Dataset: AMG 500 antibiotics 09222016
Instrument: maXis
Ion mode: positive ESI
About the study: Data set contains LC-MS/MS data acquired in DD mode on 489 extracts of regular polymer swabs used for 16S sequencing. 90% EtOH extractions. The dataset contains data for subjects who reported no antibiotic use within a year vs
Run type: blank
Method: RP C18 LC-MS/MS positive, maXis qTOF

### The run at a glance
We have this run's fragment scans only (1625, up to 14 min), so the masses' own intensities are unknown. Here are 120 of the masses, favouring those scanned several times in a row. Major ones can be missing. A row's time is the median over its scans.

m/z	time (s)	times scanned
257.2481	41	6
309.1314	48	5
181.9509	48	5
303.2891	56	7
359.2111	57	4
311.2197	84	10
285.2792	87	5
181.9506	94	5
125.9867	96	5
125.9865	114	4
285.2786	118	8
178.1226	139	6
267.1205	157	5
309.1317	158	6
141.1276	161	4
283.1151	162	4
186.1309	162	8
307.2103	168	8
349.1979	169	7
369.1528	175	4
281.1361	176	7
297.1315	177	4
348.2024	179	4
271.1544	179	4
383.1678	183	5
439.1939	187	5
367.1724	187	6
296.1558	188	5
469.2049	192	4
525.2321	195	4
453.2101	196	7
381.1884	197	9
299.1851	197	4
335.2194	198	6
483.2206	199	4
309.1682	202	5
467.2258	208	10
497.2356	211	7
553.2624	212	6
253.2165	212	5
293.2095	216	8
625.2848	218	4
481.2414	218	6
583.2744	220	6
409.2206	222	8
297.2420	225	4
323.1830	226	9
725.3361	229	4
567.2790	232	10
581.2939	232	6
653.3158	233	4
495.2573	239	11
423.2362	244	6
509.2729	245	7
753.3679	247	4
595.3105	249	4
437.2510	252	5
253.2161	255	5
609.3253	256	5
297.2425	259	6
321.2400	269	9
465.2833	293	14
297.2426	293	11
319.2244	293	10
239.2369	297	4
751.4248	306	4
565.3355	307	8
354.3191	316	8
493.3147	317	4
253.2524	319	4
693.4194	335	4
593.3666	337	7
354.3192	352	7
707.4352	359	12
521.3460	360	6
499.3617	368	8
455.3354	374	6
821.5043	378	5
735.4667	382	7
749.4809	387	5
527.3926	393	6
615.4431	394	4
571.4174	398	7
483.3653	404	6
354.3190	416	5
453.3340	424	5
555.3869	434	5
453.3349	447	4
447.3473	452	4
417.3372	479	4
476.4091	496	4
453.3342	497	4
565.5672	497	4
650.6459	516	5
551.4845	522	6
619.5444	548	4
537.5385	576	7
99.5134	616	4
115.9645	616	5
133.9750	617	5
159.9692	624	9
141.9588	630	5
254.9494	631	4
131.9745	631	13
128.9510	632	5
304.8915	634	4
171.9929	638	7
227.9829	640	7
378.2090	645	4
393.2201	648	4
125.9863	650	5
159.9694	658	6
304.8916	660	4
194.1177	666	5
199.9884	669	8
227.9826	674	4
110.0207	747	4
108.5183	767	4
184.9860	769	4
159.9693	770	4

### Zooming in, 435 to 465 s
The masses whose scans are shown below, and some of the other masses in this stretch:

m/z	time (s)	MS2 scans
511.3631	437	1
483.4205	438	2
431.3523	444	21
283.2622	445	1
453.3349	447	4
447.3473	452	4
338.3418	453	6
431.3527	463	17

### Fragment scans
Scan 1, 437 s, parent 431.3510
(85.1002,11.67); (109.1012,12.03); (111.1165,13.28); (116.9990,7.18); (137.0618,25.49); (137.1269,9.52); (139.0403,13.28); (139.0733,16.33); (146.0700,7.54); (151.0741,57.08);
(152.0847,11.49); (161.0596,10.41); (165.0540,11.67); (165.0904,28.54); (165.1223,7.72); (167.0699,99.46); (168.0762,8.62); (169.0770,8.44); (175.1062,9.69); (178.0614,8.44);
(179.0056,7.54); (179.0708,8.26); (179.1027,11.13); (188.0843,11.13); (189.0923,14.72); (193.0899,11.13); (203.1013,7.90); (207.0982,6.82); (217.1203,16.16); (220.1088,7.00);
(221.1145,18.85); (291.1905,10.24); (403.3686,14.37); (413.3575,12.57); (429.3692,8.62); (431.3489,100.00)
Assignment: Ion formula probably C28H47O3+. A better scan would help confirm this.

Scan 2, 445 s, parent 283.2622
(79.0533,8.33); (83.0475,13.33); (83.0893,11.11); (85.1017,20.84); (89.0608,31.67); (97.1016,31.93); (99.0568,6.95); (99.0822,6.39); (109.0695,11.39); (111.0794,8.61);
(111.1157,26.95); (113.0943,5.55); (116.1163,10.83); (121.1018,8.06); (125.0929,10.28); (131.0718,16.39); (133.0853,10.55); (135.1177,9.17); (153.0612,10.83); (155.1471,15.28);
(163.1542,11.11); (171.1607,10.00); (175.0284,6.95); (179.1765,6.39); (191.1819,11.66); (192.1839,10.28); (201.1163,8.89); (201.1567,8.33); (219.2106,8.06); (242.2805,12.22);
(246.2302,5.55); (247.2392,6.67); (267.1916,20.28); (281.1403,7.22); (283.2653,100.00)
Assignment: By mass alone: 111.1157 C8H15+, 97.1016 C7H13+, 85.1017 C6H13+.

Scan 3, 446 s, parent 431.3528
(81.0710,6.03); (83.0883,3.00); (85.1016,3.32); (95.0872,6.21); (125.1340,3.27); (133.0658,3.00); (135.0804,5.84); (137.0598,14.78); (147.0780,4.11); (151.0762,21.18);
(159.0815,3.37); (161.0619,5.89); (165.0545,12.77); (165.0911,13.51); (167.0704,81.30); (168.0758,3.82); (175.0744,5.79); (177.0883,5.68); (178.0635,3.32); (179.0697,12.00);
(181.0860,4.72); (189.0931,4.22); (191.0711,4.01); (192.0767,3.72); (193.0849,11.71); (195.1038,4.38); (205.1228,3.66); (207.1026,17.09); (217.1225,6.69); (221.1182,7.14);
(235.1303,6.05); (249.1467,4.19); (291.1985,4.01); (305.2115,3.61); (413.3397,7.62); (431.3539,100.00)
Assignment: Ion formula probably C28H47O3+. (p = 0.72).
Annotated peaks: 85.1016 C6H13+; 135.0804 C9H11O+; 137.0598 C8H9O2+; 151.0762 C9H11O2+; 165.0545 C9H9O3+; 165.0911 C10H13O2+; 167.0704 C9H11O3+; 175.0744 C11H11O2+; 179.0697 C10H11O3+; 181.0860 C10H13O3+; 191.0711 C11H11O3+; 193.0849 C11H13O3+; 205.1228 C13H17O2+; 207.1026 C12H15O3+; 217.1225 C14H17O2+; 221.1182 C13H17O3+; 249.1467 C15H21O3+ (loss of C13H26); 305.2115 C19H29O3+ (loss of C9H18); 413.3397 C28H45O2+ (loss of H2O); 431.3539 C28H47O3+ (precursor)

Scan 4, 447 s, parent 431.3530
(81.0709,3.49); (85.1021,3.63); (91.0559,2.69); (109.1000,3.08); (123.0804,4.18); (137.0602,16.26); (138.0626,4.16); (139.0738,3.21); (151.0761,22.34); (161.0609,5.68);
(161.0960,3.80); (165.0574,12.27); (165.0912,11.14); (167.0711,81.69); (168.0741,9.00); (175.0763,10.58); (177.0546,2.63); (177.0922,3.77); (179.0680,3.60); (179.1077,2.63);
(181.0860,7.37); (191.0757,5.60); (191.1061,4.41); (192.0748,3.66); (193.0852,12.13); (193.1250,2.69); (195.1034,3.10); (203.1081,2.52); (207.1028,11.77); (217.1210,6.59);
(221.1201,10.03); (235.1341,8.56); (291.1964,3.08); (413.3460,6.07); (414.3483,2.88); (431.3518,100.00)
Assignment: Ion formula probably C28H47O3+. (p = 0.72).
Annotated peaks: 85.1021 C6H13+; 123.0804 C8H11O+; 137.0602 C8H9O2+; 151.0761 C9H11O2+; 161.0960 C11H13O+; 165.0912 C10H13O2+; 167.0711 C9H11O3+; 175.0763 C11H11O2+; 181.0860 C10H13O3+; 191.1061 C12H15O2+; 193.0852 C11H13O3+; 207.1028 C12H15O3+; 217.1210 C14H17O2+; 235.1341 C14H19O3+ (loss of C14H28); 431.3518 C28H47O3+ (precursor)

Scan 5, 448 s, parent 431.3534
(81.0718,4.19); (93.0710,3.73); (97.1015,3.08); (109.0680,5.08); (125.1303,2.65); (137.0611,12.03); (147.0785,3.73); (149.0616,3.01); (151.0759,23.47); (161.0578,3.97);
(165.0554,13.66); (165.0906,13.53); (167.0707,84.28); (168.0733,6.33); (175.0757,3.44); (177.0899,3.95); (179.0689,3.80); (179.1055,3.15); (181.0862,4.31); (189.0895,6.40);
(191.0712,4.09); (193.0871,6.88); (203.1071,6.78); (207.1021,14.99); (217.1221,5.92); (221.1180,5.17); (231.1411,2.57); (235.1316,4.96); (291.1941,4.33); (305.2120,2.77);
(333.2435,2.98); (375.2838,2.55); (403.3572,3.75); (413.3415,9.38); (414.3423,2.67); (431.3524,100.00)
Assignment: Ion formula probably C28H47O3+. (p = 0.72).
Annotated peaks: 151.0759 C9H11O2+; 165.0554 C9H9O3+; 165.0906 C10H13O2+; 167.0707 C9H11O3+; 175.0757 C11H11O2+; 177.0899 C11H13O2+; 181.0862 C10H13O3+; 191.0712 C11H11O3+; 203.1071 C13H15O2+; 207.1021 C12H15O3+; 217.1221 C14H17O2+; 221.1180 C13H17O3+; 235.1316 C14H19O3+ (loss of C14H28); 291.1941 C18H27O3+ (loss of C10H20); 403.3572 C27H47O2+ (loss of CO); 413.3415 C28H45O2+ (loss of H2O); 431.3524 C28H47O3+ (precursor)

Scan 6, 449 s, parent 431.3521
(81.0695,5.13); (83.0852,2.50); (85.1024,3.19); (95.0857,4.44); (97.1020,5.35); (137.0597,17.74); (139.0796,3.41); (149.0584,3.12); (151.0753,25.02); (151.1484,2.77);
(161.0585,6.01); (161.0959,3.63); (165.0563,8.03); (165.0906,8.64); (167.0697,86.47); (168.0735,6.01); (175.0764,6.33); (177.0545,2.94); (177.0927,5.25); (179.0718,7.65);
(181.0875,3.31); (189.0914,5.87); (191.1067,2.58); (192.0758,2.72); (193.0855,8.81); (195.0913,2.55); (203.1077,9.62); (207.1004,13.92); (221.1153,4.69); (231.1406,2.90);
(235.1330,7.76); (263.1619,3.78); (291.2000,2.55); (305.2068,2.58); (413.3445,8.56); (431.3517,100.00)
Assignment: Ion formula probably C28H47O3+. (p = 0.72).
Annotated peaks: 81.0695 C6H9+; 95.0857 C7H11+; 97.1020 C7H13+; 137.0597 C8H9O2+; 151.0753 C9H11O2+; 161.0585 C10H9O2+; 161.0959 C11H13O+; 165.0906 C10H13O2+; 167.0697 C9H11O3+; 189.0914 C12H13O2+; 193.0855 C11H13O3+; 203.1077 C13H15O2+; 207.1004 C12H15O3+; 235.1330 C14H19O3+ (loss of C14H28); 431.3517 C28H47O3+ (precursor)

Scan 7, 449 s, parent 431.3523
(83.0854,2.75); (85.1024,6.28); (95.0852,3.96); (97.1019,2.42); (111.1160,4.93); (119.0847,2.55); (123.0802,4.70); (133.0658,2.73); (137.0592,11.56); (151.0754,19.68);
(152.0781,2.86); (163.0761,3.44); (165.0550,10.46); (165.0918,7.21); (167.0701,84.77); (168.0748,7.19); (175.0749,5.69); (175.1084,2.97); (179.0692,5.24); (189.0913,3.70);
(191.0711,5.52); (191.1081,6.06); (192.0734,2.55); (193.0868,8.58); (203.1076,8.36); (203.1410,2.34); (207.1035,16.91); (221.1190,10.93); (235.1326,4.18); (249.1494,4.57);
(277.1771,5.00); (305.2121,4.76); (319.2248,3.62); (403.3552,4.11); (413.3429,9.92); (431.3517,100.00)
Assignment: The ion is C28H47O3+. (p = 0.99).
Annotated peaks: 95.0852 C7H11+; 111.1160 C8H15+; 123.0802 C8H11O+; 137.0592 C8H9O2+; 151.0754 C9H11O2+; 163.0761 C10H11O2+; 165.0550 C9H9O3+; 165.0918 C10H13O2+; 167.0701 C9H11O3+; 175.0749 C11H11O2+; 179.0692 C10H11O3+; 189.0913 C12H13O2+; 191.0711 C11H11O3+; 193.0868 C11H13O3+; 203.1076 C13H15O2+; 235.1326 C14H19O3+ (loss of C14H28); 249.1494 C15H21O3+ (loss of C13H26); 305.2121 C19H29O3+ (loss of C9H18); 319.2248 C20H31O3+ (loss of C8H16); 403.3552 C27H47O2+ (loss of CO); 413.3429 C28H45O2+ (loss of H2O); 431.3517 C28H47O3+ (precursor)

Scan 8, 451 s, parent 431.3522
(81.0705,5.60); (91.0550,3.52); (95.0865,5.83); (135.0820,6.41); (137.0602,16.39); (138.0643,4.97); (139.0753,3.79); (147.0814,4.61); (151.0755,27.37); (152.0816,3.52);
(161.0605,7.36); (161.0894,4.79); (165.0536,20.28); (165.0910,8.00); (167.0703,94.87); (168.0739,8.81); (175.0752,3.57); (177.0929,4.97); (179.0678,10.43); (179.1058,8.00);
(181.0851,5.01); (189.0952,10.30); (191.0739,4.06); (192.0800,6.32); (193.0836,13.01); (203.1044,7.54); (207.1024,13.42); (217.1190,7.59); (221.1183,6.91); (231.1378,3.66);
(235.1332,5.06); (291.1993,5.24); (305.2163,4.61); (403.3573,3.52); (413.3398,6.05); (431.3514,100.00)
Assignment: Ion formula probably C28H47O3+. (p = 0.72).
Annotated peaks: 81.0705 C6H9+; 137.0602 C8H9O2+; 151.0755 C9H11O2+; 161.0605 C10H9O2+; 165.0536 C9H9O3+; 165.0910 C10H13O2+; 167.0703 C9H11O3+; 179.1058 C11H15O2+; 181.0851 C10H13O3+; 207.1024 C12H15O3+; 221.1183 C13H17O3+; 235.1332 C14H19O3+ (loss of C14H28); 413.3398 C28H45O2+ (loss of H2O); 431.3514 C28H47O3+ (precursor)

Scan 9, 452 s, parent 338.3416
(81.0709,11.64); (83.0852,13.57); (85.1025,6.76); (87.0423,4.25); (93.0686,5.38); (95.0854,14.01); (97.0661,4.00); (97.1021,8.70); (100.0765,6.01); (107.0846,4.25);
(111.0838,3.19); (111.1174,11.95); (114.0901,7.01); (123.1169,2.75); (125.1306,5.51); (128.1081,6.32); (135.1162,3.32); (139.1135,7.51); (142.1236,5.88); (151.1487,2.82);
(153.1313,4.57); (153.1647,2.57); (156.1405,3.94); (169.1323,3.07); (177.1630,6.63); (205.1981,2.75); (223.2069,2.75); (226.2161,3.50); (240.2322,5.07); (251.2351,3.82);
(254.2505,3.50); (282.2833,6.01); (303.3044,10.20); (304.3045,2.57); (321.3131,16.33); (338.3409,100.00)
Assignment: C22H44NO+; most likely C22H43NO as [M+H]+. No structure assigned. (p = 0.95).
Annotated peaks: 83.0852 C6H11+; 95.0854 C7H11+; 97.1021 C7H13+; 100.0765 C5H10NO+; 107.0846 C8H11+; 111.1174 C8H15+; 123.1169 C9H15+; 135.1162 C10H15+; 142.1236 C8H16NO+ (loss of C14H28); 151.1487 C11H19+ (loss of C11H25NO); 153.1647 C11H21+ (loss of C11H23NO); 177.1630 C13H21+; 223.2069 C15H27O+ (loss of C7H17N); 226.2161 C14H28NO+ (loss of C8H16); 240.2322 C15H30NO+ (loss of C7H14); 251.2351 C17H31O+ (loss of C5H13N); 303.3044 C22H39+ (loss of H2O + NH3); 321.3131 C22H41O+ (loss of NH3); 338.3409 C22H44NO+ (precursor)

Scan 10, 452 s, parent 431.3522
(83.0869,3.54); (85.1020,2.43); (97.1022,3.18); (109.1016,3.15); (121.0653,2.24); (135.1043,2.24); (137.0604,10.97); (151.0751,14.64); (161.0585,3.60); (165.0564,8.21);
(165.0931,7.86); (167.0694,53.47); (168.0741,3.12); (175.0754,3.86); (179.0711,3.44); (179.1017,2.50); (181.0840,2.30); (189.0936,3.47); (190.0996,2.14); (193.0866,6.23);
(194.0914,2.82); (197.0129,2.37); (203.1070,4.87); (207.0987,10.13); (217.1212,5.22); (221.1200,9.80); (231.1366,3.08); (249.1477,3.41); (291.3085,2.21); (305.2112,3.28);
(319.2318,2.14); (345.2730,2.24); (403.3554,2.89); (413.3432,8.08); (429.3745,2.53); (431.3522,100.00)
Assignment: The ion is C28H47O3+. (p = 0.99).
Annotated peaks: 85.1020 C6H13+; 109.1016 C8H13+; 121.0653 C8H9O+; 137.0604 C8H9O2+; 151.0751 C9H11O2+; 167.0694 C9H11O3+; 175.0754 C11H11O2+; 179.0711 C10H11O3+; 193.0866 C11H13O3+; 203.1070 C13H15O2+; 217.1212 C14H17O2+; 231.1366 C15H19O2+; 249.1477 C15H21O3+ (loss of C13H26); 305.2112 C19H29O3+ (loss of C9H18); 403.3554 C27H47O2+ (loss of CO); 413.3432 C28H45O2+ (loss of H2O); 431.3522 C28H47O3+ (precursor)

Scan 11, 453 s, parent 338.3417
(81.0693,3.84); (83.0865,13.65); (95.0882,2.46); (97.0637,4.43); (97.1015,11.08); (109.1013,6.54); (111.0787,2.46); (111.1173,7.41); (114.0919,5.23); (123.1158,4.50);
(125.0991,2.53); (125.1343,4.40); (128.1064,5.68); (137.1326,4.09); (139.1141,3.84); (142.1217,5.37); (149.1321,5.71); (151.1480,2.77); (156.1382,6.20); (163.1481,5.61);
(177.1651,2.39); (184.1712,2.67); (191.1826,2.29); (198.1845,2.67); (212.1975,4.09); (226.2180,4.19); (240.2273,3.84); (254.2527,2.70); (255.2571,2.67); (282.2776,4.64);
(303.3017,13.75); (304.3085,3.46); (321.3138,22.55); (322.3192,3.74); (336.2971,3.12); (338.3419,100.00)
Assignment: C22H44NO+; most likely C22H43NO as [M+H]+. No structure assigned. (p = 0.97). Likely class: Fatty Acyls.
Annotated peaks: 81.0693 C6H9+; 83.0865 C6H11+; 97.0637 C6H9O+; 97.1015 C7H13+; 109.1013 C8H13+; 111.1173 C8H15+; 114.0919 C6H12NO+; 123.1158 C9H15+; 128.1064 C7H14NO+; 137.1326 C10H17+; 142.1217 C8H16NO+ (loss of C14H28); 149.1321 C11H17+; 151.1480 C11H19+ (loss of C11H25NO); 156.1382 C9H18NO+ (loss of C13H26); 163.1481 C12H19+; 198.1845 C12H24NO+ (loss of C10H20); 282.2776 C18H36NO+ (loss of C4H8); 321.3138 C22H41O+ (loss of NH3); 338.3419 C22H44NO+ (precursor)

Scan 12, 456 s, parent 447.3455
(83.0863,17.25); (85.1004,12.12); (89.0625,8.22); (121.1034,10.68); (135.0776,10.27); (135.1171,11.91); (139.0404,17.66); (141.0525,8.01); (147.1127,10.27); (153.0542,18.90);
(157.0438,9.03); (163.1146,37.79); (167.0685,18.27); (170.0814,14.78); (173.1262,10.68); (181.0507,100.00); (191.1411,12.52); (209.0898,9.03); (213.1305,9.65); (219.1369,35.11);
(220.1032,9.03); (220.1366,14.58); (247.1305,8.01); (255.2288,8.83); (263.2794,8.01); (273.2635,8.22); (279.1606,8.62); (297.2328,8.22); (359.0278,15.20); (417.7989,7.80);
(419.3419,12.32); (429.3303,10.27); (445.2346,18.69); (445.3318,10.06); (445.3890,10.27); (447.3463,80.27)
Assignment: Ion formula probably C28H47O4+. A better scan would help confirm this.

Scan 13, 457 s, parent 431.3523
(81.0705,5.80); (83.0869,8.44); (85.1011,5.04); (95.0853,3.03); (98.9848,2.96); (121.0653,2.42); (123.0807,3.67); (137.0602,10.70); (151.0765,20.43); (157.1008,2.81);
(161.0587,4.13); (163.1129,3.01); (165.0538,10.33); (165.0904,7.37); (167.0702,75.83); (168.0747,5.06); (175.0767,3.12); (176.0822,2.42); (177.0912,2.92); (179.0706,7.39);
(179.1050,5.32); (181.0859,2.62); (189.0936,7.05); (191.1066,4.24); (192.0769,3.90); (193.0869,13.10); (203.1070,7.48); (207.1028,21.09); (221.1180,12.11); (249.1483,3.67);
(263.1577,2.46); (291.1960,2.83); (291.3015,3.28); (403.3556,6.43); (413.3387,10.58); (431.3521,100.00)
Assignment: The ion is C28H47O3+. (p = 0.99).
Annotated peaks: 81.0705 C6H9+; 85.1011 C6H13+; 95.0853 C7H11+; 123.0807 C8H11O+; 137.0602 C8H9O2+; 161.0587 C10H9O2+; 165.0538 C9H9O3+; 165.0904 C10H13O2+; 167.0702 C9H11O3+; 179.0706 C10H11O3+; 191.1066 C12H15O2+; 193.0869 C11H13O3+; 203.1070 C13H15O2+; 221.1180 C13H17O3+; 249.1483 C15H21O3+ (loss of C13H26); 403.3556 C27H47O2+ (loss of CO); 413.3387 C28H45O2+ (loss of H2O); 431.3521 C28H47O3+ (precursor)

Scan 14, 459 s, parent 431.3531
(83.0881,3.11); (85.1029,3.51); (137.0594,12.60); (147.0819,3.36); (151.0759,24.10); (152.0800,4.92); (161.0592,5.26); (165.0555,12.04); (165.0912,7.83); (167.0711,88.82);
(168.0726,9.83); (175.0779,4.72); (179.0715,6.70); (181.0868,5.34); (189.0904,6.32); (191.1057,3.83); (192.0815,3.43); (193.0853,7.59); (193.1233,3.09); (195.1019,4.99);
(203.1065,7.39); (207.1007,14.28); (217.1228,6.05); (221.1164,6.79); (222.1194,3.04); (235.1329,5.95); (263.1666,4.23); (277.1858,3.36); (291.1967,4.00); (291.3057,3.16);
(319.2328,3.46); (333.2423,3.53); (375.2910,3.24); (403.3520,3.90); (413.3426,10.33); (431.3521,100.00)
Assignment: Ion formula probably C28H47O3+. (p = 0.72).
Annotated peaks: 137.0594 C8H9O2+; 151.0759 C9H11O2+; 161.0592 C10H9O2+; 165.0555 C9H9O3+; 165.0912 C10H13O2+; 167.0711 C9H11O3+; 181.0868 C10H13O3+; 189.0904 C12H13O2+; 191.1057 C12H15O2+; 193.0853 C11H13O3+; 195.1019 C11H15O3+; 203.1065 C13H15O2+; 207.1007 C12H15O3+; 217.1228 C14H17O2+; 221.1164 C13H17O3+; 235.1329 C14H19O3+ (loss of C14H28); 291.1967 C18H27O3+ (loss of C10H20); 413.3426 C28H45O2+ (loss of H2O); 431.3521 C28H47O3+ (precursor)

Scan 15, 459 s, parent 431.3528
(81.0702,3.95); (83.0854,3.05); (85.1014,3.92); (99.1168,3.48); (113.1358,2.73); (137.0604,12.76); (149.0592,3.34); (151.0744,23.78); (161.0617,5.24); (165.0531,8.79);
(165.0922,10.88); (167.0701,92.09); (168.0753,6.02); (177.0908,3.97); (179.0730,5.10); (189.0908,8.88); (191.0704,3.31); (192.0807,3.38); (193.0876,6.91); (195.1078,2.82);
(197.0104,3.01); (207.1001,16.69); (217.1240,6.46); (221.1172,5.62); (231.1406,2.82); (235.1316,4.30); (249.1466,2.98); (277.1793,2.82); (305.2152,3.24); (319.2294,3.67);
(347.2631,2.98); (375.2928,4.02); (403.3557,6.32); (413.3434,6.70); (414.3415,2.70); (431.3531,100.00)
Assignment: Ion formula probably C28H47O3+. (p = 0.72).
Annotated peaks: 81.0702 C6H9+; 85.1014 C6H13+; 137.0604 C8H9O2+; 151.0744 C9H11O2+; 167.0701 C9H11O3+; 177.0908 C11H13O2+; 189.0908 C12H13O2+; 207.1001 C12H15O3+; 221.1172 C13H17O3+; 235.1316 C14H19O3+ (loss of C14H28); 403.3557 C27H47O2+ (loss of CO); 413.3434 C28H45O2+ (loss of H2O); 431.3531 C28H47O3+ (precursor)

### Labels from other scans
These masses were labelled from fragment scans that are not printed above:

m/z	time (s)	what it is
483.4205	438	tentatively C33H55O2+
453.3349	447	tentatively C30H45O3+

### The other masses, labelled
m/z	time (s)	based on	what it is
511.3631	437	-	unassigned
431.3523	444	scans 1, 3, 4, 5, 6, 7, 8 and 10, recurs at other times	tentatively C28H47O3+ (perhaps background, or a peak's tail)
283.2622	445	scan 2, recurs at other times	unassigned (perhaps background, or a peak's tail)
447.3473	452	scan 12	tentatively C28H47O4+
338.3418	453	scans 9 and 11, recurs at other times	probably C22H43NO [M+H]+ (perhaps background, or a peak's tail)
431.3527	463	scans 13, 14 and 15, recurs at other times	C28H47O3+ (perhaps background, or a peak's tail)